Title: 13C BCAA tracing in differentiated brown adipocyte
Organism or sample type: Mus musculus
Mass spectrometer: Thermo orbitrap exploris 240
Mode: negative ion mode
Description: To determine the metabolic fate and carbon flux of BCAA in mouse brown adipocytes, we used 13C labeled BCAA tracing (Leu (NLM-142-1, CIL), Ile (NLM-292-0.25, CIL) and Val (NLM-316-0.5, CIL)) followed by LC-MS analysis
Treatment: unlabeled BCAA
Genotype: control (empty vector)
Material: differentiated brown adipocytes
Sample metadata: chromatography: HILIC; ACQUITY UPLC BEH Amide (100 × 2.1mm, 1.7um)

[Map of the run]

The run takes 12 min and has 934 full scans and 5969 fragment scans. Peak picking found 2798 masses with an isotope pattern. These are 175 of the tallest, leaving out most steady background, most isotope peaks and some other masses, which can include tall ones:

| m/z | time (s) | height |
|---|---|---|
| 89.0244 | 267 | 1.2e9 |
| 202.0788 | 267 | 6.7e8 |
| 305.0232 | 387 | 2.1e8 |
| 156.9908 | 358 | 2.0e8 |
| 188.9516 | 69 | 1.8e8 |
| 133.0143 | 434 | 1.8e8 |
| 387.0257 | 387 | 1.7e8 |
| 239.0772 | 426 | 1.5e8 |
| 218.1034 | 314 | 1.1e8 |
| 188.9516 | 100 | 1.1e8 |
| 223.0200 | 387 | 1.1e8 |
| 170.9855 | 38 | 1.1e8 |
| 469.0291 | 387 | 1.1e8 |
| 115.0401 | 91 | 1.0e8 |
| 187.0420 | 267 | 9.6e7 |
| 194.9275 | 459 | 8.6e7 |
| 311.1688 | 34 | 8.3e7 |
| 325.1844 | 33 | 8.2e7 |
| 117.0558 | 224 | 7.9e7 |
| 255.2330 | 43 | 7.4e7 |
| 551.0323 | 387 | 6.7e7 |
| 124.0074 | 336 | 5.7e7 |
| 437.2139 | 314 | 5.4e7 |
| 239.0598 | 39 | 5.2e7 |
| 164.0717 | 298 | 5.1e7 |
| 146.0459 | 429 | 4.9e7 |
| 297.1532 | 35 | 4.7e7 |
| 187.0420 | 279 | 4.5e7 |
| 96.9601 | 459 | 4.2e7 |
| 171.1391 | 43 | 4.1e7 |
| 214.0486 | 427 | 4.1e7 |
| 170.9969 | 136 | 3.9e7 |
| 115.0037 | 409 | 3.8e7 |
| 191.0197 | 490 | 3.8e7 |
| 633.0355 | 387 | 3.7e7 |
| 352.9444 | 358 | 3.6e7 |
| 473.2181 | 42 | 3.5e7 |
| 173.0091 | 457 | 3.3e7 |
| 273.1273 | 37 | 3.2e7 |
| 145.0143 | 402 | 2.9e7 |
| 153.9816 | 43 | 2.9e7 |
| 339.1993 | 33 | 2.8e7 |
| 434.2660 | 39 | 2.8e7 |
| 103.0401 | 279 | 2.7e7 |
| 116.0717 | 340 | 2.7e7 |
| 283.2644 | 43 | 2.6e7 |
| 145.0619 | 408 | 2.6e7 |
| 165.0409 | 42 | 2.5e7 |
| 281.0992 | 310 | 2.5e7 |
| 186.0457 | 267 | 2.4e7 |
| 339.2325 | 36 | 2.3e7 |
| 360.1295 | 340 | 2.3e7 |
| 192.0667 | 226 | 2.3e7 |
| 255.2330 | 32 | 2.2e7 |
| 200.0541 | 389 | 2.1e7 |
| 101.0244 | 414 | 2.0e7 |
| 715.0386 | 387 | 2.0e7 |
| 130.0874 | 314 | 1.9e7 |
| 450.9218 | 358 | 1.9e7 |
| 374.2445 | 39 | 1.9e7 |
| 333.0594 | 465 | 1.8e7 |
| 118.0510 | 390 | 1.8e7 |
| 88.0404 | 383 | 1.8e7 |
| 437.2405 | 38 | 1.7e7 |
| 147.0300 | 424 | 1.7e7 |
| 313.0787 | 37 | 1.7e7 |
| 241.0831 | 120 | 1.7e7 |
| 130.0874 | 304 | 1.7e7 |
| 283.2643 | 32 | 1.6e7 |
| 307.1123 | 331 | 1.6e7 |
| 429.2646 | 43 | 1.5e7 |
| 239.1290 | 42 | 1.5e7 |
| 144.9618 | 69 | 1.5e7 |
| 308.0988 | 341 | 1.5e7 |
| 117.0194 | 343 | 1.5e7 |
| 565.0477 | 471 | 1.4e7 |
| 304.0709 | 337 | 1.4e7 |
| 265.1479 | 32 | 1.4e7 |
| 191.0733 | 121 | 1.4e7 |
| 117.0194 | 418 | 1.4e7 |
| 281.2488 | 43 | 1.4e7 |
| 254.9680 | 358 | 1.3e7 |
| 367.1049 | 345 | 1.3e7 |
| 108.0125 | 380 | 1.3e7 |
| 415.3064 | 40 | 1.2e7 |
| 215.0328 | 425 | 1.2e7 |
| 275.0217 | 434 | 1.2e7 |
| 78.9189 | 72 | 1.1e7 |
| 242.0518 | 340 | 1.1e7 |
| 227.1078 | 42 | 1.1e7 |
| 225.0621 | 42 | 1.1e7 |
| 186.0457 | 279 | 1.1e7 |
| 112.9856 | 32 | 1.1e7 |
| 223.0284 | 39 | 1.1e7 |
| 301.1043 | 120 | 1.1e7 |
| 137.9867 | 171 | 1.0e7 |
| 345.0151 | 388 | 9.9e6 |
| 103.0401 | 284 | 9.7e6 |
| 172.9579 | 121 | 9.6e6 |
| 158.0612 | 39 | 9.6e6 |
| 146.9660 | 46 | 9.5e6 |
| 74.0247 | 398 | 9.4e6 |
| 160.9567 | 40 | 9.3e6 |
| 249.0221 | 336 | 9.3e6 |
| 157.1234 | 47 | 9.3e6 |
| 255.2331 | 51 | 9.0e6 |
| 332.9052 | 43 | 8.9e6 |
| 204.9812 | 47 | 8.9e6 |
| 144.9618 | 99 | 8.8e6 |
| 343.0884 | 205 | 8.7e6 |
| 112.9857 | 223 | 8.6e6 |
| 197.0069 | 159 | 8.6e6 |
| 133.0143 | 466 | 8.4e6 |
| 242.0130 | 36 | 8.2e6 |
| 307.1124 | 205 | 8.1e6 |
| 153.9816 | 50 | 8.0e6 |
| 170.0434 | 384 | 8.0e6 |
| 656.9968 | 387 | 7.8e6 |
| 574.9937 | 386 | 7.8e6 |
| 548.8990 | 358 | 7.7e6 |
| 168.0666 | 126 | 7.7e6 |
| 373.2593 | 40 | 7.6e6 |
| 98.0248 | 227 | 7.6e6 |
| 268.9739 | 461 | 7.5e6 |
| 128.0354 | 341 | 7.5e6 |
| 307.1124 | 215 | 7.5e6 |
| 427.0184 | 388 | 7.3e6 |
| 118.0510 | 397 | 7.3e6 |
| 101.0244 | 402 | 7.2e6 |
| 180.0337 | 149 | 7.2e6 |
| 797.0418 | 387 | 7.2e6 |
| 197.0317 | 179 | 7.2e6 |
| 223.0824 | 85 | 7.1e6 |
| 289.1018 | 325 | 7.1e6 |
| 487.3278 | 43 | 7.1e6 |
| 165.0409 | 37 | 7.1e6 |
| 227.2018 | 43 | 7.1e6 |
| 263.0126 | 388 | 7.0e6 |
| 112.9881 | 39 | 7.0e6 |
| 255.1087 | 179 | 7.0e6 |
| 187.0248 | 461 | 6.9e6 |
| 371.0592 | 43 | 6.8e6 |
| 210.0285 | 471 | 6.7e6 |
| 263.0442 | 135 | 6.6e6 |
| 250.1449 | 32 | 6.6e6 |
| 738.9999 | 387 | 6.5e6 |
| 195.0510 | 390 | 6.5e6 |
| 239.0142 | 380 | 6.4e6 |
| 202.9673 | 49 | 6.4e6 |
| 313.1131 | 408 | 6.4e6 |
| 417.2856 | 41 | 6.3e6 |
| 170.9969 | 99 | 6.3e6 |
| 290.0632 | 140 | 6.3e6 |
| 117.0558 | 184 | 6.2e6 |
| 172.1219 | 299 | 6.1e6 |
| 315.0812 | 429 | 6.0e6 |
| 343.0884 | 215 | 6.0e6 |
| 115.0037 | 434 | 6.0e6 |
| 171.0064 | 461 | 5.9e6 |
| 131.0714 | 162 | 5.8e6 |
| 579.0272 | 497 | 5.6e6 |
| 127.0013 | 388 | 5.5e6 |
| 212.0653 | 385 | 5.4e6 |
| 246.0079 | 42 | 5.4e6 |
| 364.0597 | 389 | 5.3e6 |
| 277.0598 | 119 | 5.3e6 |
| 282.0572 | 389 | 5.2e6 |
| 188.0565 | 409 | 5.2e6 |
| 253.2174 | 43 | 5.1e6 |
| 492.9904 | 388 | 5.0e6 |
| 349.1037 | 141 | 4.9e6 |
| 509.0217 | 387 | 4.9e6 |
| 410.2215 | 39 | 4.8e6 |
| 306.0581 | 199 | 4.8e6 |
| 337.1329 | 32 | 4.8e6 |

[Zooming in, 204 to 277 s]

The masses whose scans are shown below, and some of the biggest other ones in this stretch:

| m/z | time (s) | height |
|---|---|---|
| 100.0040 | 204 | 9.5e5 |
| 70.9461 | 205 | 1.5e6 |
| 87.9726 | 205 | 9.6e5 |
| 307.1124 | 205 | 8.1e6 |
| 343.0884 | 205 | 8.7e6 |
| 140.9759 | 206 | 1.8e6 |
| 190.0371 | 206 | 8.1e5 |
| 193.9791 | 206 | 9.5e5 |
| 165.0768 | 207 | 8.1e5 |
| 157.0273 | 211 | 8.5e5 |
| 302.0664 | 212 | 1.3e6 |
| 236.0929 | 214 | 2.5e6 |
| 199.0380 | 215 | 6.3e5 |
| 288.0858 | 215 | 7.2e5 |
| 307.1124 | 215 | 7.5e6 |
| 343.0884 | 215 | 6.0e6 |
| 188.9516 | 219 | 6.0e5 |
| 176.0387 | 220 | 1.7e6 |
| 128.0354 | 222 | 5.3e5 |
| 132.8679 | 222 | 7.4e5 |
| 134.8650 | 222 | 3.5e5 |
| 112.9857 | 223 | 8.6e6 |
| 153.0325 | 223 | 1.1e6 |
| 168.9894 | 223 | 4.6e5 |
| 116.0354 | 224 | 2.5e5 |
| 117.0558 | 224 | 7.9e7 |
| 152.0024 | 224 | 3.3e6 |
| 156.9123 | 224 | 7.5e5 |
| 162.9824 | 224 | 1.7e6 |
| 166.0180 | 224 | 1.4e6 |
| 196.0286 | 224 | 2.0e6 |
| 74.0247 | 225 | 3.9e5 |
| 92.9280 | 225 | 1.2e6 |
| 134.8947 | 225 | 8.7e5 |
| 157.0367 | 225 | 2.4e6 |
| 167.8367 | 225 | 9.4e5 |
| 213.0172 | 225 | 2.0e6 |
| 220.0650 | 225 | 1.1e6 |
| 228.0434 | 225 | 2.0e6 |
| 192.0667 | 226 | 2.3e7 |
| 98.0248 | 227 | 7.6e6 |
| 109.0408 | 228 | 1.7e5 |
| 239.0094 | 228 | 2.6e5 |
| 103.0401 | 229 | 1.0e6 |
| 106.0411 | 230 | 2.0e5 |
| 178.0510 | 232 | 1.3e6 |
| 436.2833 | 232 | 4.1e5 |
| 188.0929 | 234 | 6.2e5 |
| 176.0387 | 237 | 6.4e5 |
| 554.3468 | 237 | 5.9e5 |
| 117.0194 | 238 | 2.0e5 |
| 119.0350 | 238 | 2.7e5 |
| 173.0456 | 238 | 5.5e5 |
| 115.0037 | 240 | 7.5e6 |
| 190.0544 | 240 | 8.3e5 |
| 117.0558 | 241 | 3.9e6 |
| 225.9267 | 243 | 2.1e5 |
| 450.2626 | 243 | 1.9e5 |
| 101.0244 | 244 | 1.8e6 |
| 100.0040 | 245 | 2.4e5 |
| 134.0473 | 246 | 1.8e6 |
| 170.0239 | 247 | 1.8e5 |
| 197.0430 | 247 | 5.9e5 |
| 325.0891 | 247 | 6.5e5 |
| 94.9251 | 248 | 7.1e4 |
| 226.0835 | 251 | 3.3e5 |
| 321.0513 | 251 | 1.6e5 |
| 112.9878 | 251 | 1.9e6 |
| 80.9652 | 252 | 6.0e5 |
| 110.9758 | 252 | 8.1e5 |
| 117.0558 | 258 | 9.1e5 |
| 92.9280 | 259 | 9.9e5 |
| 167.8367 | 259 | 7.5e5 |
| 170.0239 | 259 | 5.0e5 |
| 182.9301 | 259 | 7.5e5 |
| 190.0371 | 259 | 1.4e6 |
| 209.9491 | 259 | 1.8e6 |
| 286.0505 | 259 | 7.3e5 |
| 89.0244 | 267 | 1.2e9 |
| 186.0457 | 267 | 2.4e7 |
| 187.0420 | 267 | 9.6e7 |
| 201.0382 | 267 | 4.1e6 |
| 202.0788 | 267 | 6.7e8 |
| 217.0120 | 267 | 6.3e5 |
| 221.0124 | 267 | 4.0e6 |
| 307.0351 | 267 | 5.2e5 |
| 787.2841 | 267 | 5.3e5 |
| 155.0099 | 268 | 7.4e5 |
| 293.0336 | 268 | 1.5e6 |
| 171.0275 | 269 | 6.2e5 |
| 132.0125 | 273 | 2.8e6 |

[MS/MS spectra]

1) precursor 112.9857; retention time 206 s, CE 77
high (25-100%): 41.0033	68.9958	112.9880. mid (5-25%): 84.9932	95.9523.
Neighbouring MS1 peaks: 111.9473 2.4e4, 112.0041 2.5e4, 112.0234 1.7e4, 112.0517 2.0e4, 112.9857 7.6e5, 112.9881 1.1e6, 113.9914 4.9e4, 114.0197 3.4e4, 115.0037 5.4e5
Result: Likely Trifluoroacetic acid, O=C(O)C(F)(F)F (C2HF3O2, [M-H]-). Confidence 0.81. Likely class: Carboxylic acids and derivatives.
Fragment ions:
  m/z 68.9958 CF3- loss of CO2
Chance of each structure for C2HF3O2 [M-H]-:
  Trifluoroacetic acid, O=C(O)C(F)(F)F: 81%
  something else: 19%

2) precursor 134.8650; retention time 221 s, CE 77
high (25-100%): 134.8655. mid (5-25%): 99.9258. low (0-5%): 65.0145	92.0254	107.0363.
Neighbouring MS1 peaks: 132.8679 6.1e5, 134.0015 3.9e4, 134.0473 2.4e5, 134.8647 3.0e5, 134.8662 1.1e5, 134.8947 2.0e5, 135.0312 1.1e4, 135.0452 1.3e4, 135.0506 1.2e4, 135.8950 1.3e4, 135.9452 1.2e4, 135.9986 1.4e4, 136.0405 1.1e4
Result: Likely inorganic or metal-containing ion. A better scan would help confirm this. Confidence 0.78. The spectrum may be mixed.

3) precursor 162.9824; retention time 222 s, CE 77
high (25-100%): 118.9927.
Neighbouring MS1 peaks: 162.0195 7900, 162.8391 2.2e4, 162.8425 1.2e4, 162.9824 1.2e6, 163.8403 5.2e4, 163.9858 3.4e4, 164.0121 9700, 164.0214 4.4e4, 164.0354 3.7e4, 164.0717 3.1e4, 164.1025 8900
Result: Tentatively PFPrA, O=C(O)C(F)(F)C(F)(F)F or a related isomer (C3HF5O2, [M-H]-). Confidence 0.54.
Fragment ions:
  m/z 118.9927 C2F5- loss of CO2
Chance of each structure for C3HF5O2 [M-H]-:
  PFPrA, O=C(O)C(F)(F)C(F)(F)F: 48%
  something else: 52%

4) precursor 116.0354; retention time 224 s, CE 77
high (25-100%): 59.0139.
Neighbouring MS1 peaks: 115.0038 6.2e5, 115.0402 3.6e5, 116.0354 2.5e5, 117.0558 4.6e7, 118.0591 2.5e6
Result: C4H6NO3-; most likely C4H7NO3 as [M-H]-. No structure assigned. Confidence 0.89.
Fragment ions:
  m/z 59.0139 C2H3O2- loss of C2H3NO

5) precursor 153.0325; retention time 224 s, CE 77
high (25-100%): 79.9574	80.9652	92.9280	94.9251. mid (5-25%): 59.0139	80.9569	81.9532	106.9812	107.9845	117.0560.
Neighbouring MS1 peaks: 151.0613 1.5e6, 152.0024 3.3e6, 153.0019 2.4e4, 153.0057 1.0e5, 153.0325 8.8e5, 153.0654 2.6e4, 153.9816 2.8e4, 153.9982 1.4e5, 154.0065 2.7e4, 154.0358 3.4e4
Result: Best ion formula, uncertain: C5H10ClO3-. Much of the strong signal is not assigned to this ion.

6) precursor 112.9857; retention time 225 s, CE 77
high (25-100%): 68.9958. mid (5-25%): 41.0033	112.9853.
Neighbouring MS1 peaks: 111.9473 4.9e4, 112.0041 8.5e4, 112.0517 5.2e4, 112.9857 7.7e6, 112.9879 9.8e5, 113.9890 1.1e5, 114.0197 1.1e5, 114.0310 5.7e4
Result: Likely Trifluoroacetic acid, O=C(O)C(F)(F)F (C2HF3O2, [M-H]-). Confidence 0.82.
Fragment ions:
  m/z 112.9853 C2F3O2- precursor
  m/z 68.9958 CF3- loss of CO2
Chance of each structure for C2HF3O2 [M-H]-:
  Trifluoroacetic acid, O=C(O)C(F)(F)F: 82%
  something else: 18%

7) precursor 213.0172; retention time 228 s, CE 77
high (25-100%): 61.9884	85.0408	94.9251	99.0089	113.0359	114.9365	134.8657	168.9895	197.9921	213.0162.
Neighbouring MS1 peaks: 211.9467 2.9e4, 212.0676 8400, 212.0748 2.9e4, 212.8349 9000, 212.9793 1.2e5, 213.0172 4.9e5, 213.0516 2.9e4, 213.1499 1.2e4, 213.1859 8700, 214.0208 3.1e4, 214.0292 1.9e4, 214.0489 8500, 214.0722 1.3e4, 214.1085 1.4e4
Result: Ion formula C6H10ClO6-; adduct and structure open. A better scan would help confirm this.

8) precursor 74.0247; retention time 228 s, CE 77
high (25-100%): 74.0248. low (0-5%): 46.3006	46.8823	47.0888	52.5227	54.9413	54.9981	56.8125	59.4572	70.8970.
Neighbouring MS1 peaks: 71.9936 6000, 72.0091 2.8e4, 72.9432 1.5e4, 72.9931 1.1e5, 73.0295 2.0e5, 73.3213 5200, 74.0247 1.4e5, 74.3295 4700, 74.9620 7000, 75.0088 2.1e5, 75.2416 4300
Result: Ion formula C2H4NO2-; adduct and structure open. May be an in-source fragment.

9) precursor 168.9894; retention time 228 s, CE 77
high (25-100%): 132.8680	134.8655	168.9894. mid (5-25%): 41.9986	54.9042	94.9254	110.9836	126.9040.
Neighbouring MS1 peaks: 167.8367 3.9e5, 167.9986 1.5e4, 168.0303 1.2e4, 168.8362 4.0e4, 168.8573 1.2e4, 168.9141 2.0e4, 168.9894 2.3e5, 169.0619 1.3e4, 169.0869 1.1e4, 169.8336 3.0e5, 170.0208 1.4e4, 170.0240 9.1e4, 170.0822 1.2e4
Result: Likely inorganic or metal-containing ion. Confidence 0.80.

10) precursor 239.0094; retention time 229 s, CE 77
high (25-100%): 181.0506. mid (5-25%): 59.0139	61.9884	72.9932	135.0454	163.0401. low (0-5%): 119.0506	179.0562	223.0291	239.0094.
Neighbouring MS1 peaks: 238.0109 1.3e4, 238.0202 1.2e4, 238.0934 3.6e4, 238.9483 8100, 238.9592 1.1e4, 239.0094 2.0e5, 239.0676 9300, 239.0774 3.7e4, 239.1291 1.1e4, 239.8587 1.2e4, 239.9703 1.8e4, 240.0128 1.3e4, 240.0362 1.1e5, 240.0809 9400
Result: Fragments with one fitting formula: 72.9932 C2HO3-, 59.0139 C2H3O2-. Formula: undetermined. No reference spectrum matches.

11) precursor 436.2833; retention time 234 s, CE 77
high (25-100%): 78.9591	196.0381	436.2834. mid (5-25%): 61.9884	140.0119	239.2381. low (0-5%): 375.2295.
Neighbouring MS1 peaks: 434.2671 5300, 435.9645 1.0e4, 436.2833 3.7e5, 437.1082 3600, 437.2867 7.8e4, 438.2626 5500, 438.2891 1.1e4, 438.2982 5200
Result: Ion formula C21H43NO6P-; adduct and structure open. Confidence 1.00.
Fragment ions:
  m/z 436.2834 C21H43NO6P- precursor
  m/z 239.2381 C16H31O-
  m/z 196.0381 C5H11NO5P-
  m/z 140.0119 C2H7NO4P-
  m/z 78.9591 O3P-

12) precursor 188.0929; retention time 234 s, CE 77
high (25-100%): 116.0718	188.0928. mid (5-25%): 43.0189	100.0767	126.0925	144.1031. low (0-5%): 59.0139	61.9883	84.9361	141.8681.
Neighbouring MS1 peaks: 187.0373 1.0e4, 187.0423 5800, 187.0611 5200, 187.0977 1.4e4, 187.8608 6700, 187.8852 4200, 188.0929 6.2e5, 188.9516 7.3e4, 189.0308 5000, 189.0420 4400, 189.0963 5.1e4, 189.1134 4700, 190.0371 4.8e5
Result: [M-H]- of C8H15NO4; best candidate, uncertain: N-Lactoyl-valine (N-Lac-Val), CC(O)C(=O)NC(C(=O)O)C(C)C. Confidence 0.65. Likely class: Carboxylic acids and derivatives.
Fragment ions:
  m/z 188.0928 C8H14NO4- precursor
  m/z 144.1031 C7H14NO2- loss of CO2
  m/z 126.0925 C7H12NO- loss of CH2O3
  m/z 116.0718 C5H10NO2- loss of C3H4O2
  m/z 100.0767 C5H10NO- loss of C3H4O3
  m/z 59.0139 C2H3O2-
  m/z 43.0189 C2H3O-
Chance of each structure for C8H15NO4 [M-H]-:
  N-Lactoyl-valine (N-Lac-Val), CC(O)C(=O)NC(C(=O)O)C(C)C: 65%
  something else: 35%

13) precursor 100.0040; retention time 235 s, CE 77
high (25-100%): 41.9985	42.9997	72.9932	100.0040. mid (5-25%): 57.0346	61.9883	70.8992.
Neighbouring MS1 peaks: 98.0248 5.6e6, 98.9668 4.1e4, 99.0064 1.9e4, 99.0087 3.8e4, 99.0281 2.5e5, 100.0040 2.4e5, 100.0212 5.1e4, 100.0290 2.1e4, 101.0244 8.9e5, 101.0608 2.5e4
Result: Ion formula C3H2NO3-; adduct and structure open. Confidence 0.99.
Fragment ions:
  m/z 100.0040 C3H2NO3- precursor
  m/z 72.9932 C2HO3- loss of HCN
  m/z 41.9985 CNO- loss of C2H2O2

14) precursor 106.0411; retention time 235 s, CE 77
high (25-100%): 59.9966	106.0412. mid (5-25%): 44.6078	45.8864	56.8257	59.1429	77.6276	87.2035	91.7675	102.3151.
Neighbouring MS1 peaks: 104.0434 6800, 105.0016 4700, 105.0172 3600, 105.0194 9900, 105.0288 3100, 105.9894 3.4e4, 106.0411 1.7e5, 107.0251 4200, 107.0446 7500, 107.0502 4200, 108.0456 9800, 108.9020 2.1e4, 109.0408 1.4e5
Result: Ion formula C5H4N3-; adduct and structure open. May be an in-source fragment. Much of the strong signal is not assigned to this ion.

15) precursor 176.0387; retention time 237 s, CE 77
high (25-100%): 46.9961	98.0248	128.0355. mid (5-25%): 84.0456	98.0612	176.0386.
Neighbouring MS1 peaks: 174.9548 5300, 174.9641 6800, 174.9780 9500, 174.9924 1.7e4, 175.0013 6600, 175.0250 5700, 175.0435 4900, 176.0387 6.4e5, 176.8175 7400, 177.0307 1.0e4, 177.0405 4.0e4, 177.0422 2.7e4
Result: [M-H]-, C6H11NO3S, CSCCC(N=CO)C(=O)O, N-formyl-l-methionine [level 2].
Fragment ions:
  m/z 176.0386 C6H10NO3S- precursor
  m/z 128.0355 C5H6NO3- loss of CH4S
  m/z 98.0248 C4H4NO2- loss of C2H6OS
  m/z 84.0456 C4H6NO- loss of C2H4O2S
  m/z 46.9961 CH3S-

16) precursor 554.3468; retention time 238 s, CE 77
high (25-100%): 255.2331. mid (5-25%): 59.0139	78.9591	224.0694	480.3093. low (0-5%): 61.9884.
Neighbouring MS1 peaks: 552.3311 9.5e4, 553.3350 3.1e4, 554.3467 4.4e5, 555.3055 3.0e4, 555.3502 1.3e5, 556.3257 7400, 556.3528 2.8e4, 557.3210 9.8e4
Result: Ion formula C26H53NO9P-; adduct and structure open. Confidence 1.00.
Fragment ions:
  m/z 480.3093 C23H47NO7P- loss of C3H6O2
  m/z 255.2331 C16H31O2-
  m/z 224.0694 C7H15NO5P-
  m/z 78.9591 O3P-
  m/z 59.0139 C2H3O2-

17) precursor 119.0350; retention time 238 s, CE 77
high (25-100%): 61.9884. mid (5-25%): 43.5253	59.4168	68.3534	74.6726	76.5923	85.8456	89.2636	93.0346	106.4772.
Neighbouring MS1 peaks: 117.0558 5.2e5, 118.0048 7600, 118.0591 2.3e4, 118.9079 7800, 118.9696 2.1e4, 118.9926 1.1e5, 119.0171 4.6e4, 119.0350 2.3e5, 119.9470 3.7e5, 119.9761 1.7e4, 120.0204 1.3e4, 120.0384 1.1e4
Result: Ion formula C4H7O4-; adduct and structure open. Much of the strong signal is not assigned to this ion.

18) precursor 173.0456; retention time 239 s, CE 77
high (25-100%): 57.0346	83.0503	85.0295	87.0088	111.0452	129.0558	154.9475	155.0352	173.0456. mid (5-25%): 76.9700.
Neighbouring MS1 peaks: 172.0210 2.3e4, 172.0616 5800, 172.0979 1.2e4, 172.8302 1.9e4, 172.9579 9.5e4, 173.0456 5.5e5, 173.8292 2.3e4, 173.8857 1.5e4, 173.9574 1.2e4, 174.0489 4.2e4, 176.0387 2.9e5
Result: Best ion formula, uncertain: C7H9O5-. This spectrum alone may not be enough to confirm it. Confidence 0.83.
Fragment ions:
  m/z 173.0456 C7H9O5- precursor
  m/z 155.0352 C7H7O4- loss of H2O
  m/z 129.0558 C6H9O3- loss of CO2
  m/z 111.0452 C6H7O2- loss of CH2O3
  m/z 87.0088 C3H3O3- loss of C4H6O2
  m/z 85.0295 C4H5O2- loss of C3H4O3
  m/z 83.0503 C5H7O- loss of C2H2O4
  m/z 57.0346 C3H5O-

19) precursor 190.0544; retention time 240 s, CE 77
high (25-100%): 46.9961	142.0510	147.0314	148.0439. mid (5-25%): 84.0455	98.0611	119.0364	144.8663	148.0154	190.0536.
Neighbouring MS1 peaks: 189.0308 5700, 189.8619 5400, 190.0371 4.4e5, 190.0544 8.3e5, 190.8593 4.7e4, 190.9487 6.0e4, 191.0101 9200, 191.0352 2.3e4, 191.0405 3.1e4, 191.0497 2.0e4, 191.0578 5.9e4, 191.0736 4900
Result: Ion formula C7H12NO3S-; adduct and structure open. Confidence 1.00. Likely class: Carboxylic acids and derivatives.
Fragment ions:
  m/z 190.0536 C7H12NO3S- precursor
  m/z 148.0439 C5H10NO2S- loss of C2H2O
  m/z 142.0510 C6H8NO3- loss of CH4S
  m/z 98.0611 C5H8NO- loss of C2H4O2S
  m/z 84.0455 C4H6NO-
  m/z 46.9961 CH3S-

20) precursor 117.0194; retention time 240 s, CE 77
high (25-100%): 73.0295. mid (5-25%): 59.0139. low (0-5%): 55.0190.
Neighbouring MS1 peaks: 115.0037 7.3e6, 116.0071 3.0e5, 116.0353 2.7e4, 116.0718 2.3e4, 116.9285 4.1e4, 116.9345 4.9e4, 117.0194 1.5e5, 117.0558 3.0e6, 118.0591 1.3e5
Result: Ion formula C4H5O4-; adduct and structure open. Confidence 1.00.
Fragment ions:
  m/z 73.0295 C3H5O2- loss of CO2
  m/z 59.0139 C2H3O2- loss of C2H2O2
  m/z 55.0190 C3H3O- loss of CH2O3

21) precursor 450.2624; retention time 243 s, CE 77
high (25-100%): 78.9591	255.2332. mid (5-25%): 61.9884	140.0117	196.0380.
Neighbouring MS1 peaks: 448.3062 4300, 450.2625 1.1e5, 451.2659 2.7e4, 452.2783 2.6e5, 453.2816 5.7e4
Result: C21H41NO7P-; most likely C21H42NO7P as [M-H]-. No structure assigned. Confidence 0.98.
Fragment ions:
  m/z 255.2332 C16H31O2-
  m/z 196.0380 C5H11NO5P-
  m/z 140.0117 C2H7NO4P-
  m/z 78.9591 O3P-

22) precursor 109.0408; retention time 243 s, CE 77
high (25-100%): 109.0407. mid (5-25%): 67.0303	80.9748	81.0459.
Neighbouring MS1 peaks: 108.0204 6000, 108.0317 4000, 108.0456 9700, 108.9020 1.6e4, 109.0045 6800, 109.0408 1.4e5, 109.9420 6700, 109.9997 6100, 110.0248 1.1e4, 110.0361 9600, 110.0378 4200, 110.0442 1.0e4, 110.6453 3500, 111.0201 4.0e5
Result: C5H5N2O-; most likely C5H6N2O as [M-H]-. No structure assigned. Confidence 0.97.
Fragment ions:
  m/z 109.0407 C5H5N2O- precursor
  m/z 81.0459 C4H5N2- loss of CO
  m/z 67.0303 C3H3N2- loss of C2H2O
Chance of each structure for C5H6N2O [M-H]-:
  1-Acetylimidazole, CC(=O)n1ccnc1: 36%
  Imidazole-4-acetaldehyde, O=CCc1c[nH]cn1: 3%
  something else: 61%

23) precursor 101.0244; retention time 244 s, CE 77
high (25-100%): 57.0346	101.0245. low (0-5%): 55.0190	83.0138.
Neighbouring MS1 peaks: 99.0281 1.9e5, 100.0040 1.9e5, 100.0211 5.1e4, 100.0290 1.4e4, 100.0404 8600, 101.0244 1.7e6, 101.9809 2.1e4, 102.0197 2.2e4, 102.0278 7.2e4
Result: Ion formula C4H5O3-; adduct and structure open. Confidence 1.00.
Fragment ions:
  m/z 101.0245 C4H5O3- precursor
  m/z 83.0138 C4H3O2- loss of H2O
  m/z 57.0346 C3H5O- loss of CO2
  m/z 55.0190 C3H3O- loss of CH2O2

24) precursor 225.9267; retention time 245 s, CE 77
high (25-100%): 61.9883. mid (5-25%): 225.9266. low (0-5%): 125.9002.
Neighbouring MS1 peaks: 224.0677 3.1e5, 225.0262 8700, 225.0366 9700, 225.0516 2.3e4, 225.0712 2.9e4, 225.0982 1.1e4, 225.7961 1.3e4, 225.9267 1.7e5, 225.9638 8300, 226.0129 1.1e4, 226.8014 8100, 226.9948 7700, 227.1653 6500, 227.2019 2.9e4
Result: Ranked ion formulas (unconfirmed): C3H2BrFN3O3- 1.00. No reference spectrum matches.

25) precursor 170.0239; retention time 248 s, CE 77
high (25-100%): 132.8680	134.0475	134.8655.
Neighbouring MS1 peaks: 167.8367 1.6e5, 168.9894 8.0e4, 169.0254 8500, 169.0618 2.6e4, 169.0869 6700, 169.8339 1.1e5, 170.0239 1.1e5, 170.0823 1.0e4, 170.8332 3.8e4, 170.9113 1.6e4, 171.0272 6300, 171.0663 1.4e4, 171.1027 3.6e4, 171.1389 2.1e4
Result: C5H5ClN5-; most likely C5H5N5 as [M+Cl]-. No structure assigned. Much of the strong signal is not assigned to this ion. The spectrum may be mixed.

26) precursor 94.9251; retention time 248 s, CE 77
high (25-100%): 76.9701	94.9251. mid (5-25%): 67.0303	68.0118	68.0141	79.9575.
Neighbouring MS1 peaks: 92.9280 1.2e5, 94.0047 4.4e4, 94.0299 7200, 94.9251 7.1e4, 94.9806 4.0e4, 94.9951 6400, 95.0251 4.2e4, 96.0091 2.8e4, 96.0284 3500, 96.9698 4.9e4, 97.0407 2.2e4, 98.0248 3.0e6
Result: Likely inorganic or metal-containing ion. Confidence 0.80. The spectrum may be mixed.

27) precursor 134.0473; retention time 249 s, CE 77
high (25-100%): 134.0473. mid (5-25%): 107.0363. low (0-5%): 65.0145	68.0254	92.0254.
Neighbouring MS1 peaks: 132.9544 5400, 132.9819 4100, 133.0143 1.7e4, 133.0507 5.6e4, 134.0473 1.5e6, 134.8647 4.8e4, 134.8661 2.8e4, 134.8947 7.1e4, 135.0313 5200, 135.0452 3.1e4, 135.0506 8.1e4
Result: Likely Adenine, Nc1nc[nH]c2ncnc1-2 or a close isomer (C5H5N5, [M-H]-). Confidence 0.75.
Fragment ions:
  m/z 134.0473 C5H4N5- precursor
  m/z 107.0363 C4H3N4- loss of HCN
  m/z 92.0254 C4H2N3- loss of CH2N2
  m/z 65.0145 C3HN2- loss of C2H3N3
Chance of each structure for C5H5N5 [M-H]-:
  Adenine, Nc1nc[nH]c2ncnc1-2: 47%
  something else: 53%

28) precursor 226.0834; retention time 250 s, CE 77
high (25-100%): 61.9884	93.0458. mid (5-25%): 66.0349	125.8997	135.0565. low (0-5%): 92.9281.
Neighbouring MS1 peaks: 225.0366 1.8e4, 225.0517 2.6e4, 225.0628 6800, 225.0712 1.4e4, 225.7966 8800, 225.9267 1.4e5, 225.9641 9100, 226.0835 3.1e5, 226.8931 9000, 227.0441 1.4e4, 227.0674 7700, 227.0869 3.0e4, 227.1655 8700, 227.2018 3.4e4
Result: Ion formula C9H12N3O4-; adduct and structure open. Confidence 1.00.
Fragment ions:
  m/z 135.0565 C7H7N2O- loss of C2H5NO3
  m/z 93.0458 C5H5N2-
  m/z 66.0349 C4H4N-

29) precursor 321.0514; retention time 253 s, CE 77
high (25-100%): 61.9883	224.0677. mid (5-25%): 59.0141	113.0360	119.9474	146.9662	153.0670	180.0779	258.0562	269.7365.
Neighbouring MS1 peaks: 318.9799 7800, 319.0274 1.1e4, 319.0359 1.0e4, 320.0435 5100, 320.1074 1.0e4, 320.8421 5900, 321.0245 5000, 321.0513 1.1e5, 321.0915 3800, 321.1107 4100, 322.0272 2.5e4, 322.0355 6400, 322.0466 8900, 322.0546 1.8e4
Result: Fragments with one fitting formula: 153.0670 C7H9N2O2-, 113.0360 C4H5N2O2-, 59.0141 C2H3O2-. Ranked ion formulas (unconfirmed): C9H13N4O7S- 0.38. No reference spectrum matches.

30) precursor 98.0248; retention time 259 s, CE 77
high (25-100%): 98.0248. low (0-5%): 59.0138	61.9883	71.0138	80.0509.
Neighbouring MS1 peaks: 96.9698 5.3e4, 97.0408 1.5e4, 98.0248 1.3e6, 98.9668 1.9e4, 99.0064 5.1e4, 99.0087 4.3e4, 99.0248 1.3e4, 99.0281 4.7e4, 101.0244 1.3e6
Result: Ion formula C4H4NO2-; adduct and structure open.

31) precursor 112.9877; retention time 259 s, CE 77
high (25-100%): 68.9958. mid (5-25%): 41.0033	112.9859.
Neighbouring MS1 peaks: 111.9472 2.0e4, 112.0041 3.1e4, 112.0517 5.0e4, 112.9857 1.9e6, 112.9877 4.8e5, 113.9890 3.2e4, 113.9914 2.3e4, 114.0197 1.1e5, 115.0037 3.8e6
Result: C4HO4-; most likely C4H2O4 as [M-H]-. No structure assigned.

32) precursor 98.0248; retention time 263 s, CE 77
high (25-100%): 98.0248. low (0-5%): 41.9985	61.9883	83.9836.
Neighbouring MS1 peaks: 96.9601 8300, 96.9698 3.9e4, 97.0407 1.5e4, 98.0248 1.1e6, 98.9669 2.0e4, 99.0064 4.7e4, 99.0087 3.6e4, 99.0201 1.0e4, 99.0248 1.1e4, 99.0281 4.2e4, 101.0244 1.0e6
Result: Ion formula C4H4NO2-; adduct and structure open.

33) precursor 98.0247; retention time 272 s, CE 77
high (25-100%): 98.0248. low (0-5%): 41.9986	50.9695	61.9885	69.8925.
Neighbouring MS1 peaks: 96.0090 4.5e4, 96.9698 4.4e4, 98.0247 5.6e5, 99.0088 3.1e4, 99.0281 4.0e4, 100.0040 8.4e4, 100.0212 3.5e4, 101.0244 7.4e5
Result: Ion formula C4H4NO2-; adduct and structure open.

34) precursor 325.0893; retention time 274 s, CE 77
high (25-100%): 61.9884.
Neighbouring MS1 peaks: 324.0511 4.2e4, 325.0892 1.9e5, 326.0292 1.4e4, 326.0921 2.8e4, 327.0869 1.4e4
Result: Ranked ion formulas (unconfirmed): C11H21N2O5S2- 0.37; C10H17N2O10- 0.20. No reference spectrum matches.

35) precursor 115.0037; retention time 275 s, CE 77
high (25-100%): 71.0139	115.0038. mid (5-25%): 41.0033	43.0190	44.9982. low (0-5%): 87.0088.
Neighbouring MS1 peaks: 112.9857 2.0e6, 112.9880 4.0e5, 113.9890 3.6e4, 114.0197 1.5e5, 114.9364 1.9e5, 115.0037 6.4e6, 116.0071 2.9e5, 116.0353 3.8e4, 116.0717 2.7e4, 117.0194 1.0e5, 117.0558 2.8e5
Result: Ion formula C4H3O4-; adduct and structure open. Confidence 1.00.
Fragment ions:
  m/z 115.0038 C4H3O4- precursor
  m/z 87.0088 C3H3O3- loss of CO
  m/z 71.0139 C3H3O2- loss of CO2
  m/z 44.9982 CHO2- loss of C3H2O2
  m/z 43.0190 C2H3O- loss of C2O3
  m/z 41.0033 C2HO- loss of C2H2O3

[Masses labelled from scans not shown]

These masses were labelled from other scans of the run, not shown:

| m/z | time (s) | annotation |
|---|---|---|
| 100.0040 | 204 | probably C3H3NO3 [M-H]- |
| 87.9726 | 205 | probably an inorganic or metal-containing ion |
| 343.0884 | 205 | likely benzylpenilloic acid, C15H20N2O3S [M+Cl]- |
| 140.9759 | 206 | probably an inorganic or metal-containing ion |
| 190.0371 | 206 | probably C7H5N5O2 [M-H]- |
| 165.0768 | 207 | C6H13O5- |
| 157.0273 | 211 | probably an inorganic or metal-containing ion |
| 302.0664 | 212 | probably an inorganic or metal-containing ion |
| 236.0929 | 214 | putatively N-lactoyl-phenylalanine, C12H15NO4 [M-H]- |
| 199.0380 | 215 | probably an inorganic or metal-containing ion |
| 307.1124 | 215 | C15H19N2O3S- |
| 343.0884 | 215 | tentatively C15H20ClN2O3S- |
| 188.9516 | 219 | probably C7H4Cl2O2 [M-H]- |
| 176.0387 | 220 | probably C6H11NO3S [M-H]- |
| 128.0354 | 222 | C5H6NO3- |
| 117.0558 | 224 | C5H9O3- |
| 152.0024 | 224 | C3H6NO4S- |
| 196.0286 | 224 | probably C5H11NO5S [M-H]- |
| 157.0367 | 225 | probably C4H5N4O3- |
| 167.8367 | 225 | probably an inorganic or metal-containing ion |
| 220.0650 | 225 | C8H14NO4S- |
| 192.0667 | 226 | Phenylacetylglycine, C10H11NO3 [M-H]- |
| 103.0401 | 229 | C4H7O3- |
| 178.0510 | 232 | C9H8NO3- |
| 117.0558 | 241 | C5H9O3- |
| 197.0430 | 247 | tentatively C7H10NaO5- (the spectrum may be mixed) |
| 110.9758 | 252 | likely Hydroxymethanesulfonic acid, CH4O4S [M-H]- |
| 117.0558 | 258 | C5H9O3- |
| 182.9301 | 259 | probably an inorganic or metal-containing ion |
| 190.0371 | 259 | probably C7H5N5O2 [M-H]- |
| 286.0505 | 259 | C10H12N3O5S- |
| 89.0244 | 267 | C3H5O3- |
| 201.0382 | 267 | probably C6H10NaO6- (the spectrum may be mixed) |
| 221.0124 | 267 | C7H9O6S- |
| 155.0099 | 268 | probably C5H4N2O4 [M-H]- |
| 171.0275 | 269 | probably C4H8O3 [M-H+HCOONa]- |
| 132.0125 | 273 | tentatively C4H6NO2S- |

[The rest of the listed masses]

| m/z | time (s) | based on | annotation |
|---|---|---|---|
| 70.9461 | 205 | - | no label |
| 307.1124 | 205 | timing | probably [M-H]- of the molecule that gives 343.0884 (likely benzylpenilloic acid) |
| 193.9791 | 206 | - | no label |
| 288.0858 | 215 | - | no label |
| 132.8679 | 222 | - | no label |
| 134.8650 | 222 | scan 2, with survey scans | probably an isotope peak of 132.8679 |
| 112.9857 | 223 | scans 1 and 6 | likely Trifluoroacetic acid, C2HF3O2 [M-H]-, usually a lab contaminant |
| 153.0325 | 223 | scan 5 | tentatively C5H10ClO3- (the spectrum may be mixed) |
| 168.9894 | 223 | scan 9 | probably an inorganic or metal-containing ion |
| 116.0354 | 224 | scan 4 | probably C4H7NO3 [M-H]- |
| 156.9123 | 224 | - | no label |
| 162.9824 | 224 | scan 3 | tentatively PFPrA or an isomer, C3HF5O2 [M-H]- |
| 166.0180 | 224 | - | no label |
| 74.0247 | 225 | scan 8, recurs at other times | probably C2H4NO2- (perhaps background, or a peak's tail) |
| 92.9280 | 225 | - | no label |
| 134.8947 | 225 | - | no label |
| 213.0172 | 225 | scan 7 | probably C6H10ClO6- |
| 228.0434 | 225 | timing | probably [M+Cl]- of the molecule that gives 192.0667 (Phenylacetylglycine) |
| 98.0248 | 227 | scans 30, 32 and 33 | probably C4H4NO2- |
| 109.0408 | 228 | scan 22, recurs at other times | probably C5H6N2O [M-H]- (perhaps background, or a peak's tail) |
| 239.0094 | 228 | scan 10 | no label |
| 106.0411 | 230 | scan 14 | probably C5H4N3- (the spectrum may be mixed) |
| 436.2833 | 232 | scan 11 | C21H43NO6P- |
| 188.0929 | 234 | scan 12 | tentatively N-Lactoyl-valine (N-Lac-Val), C8H15NO4 [M-H]- |
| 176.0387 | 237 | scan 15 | putatively N-formyl-l-methionine, C6H11NO3S [M-H]- |
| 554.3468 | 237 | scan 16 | C26H53NO9P- |
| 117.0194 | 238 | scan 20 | C4H5O4- |
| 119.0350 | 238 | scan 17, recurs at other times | probably C4H7O4- (the spectrum may be mixed) (perhaps background, or a peak's tail) |
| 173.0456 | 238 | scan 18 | tentatively C7H9O5- |
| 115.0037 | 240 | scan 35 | C4H3O4- |
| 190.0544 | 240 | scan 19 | C7H12NO3S- |
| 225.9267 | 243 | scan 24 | no label |
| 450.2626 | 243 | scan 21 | probably C21H42NO7P [M-H]- |
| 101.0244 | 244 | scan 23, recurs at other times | C4H5O3- (perhaps background, or a peak's tail) |
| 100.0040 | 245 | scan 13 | C3H2NO3- |
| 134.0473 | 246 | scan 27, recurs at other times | likely Adenine or an isomer, C5H5N5 [M-H]- (perhaps background, or a peak's tail) |
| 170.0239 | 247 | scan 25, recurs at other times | probably C5H5N5 [M+Cl]- (the spectrum may be mixed) (perhaps background, or a peak's tail) |
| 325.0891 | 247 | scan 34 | no label |
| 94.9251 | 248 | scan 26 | probably an inorganic or metal-containing ion |
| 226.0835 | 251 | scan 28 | C9H12N3O4- |
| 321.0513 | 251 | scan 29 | no label |
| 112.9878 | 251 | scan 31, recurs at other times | probably C4H2O4 [M-H]- (perhaps background, or a peak's tail) |
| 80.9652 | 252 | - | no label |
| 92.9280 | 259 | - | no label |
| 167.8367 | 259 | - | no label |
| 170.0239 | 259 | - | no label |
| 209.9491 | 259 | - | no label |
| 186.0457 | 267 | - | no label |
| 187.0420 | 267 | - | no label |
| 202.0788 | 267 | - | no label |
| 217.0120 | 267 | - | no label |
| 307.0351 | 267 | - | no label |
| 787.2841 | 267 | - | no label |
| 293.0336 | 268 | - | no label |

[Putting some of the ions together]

- At 205 s, 2 masses probably come from one molecule, likely benzylpenilloic acid (C15H20N2O3S): 343.0884 [M+Cl]- and 307.1124 [M-H]-.
- At 226 s, 2 masses probably come from one molecule, Phenylacetylglycine (C10H11NO3): 192.0667 [M-H]- and 228.0434 [M+Cl]-.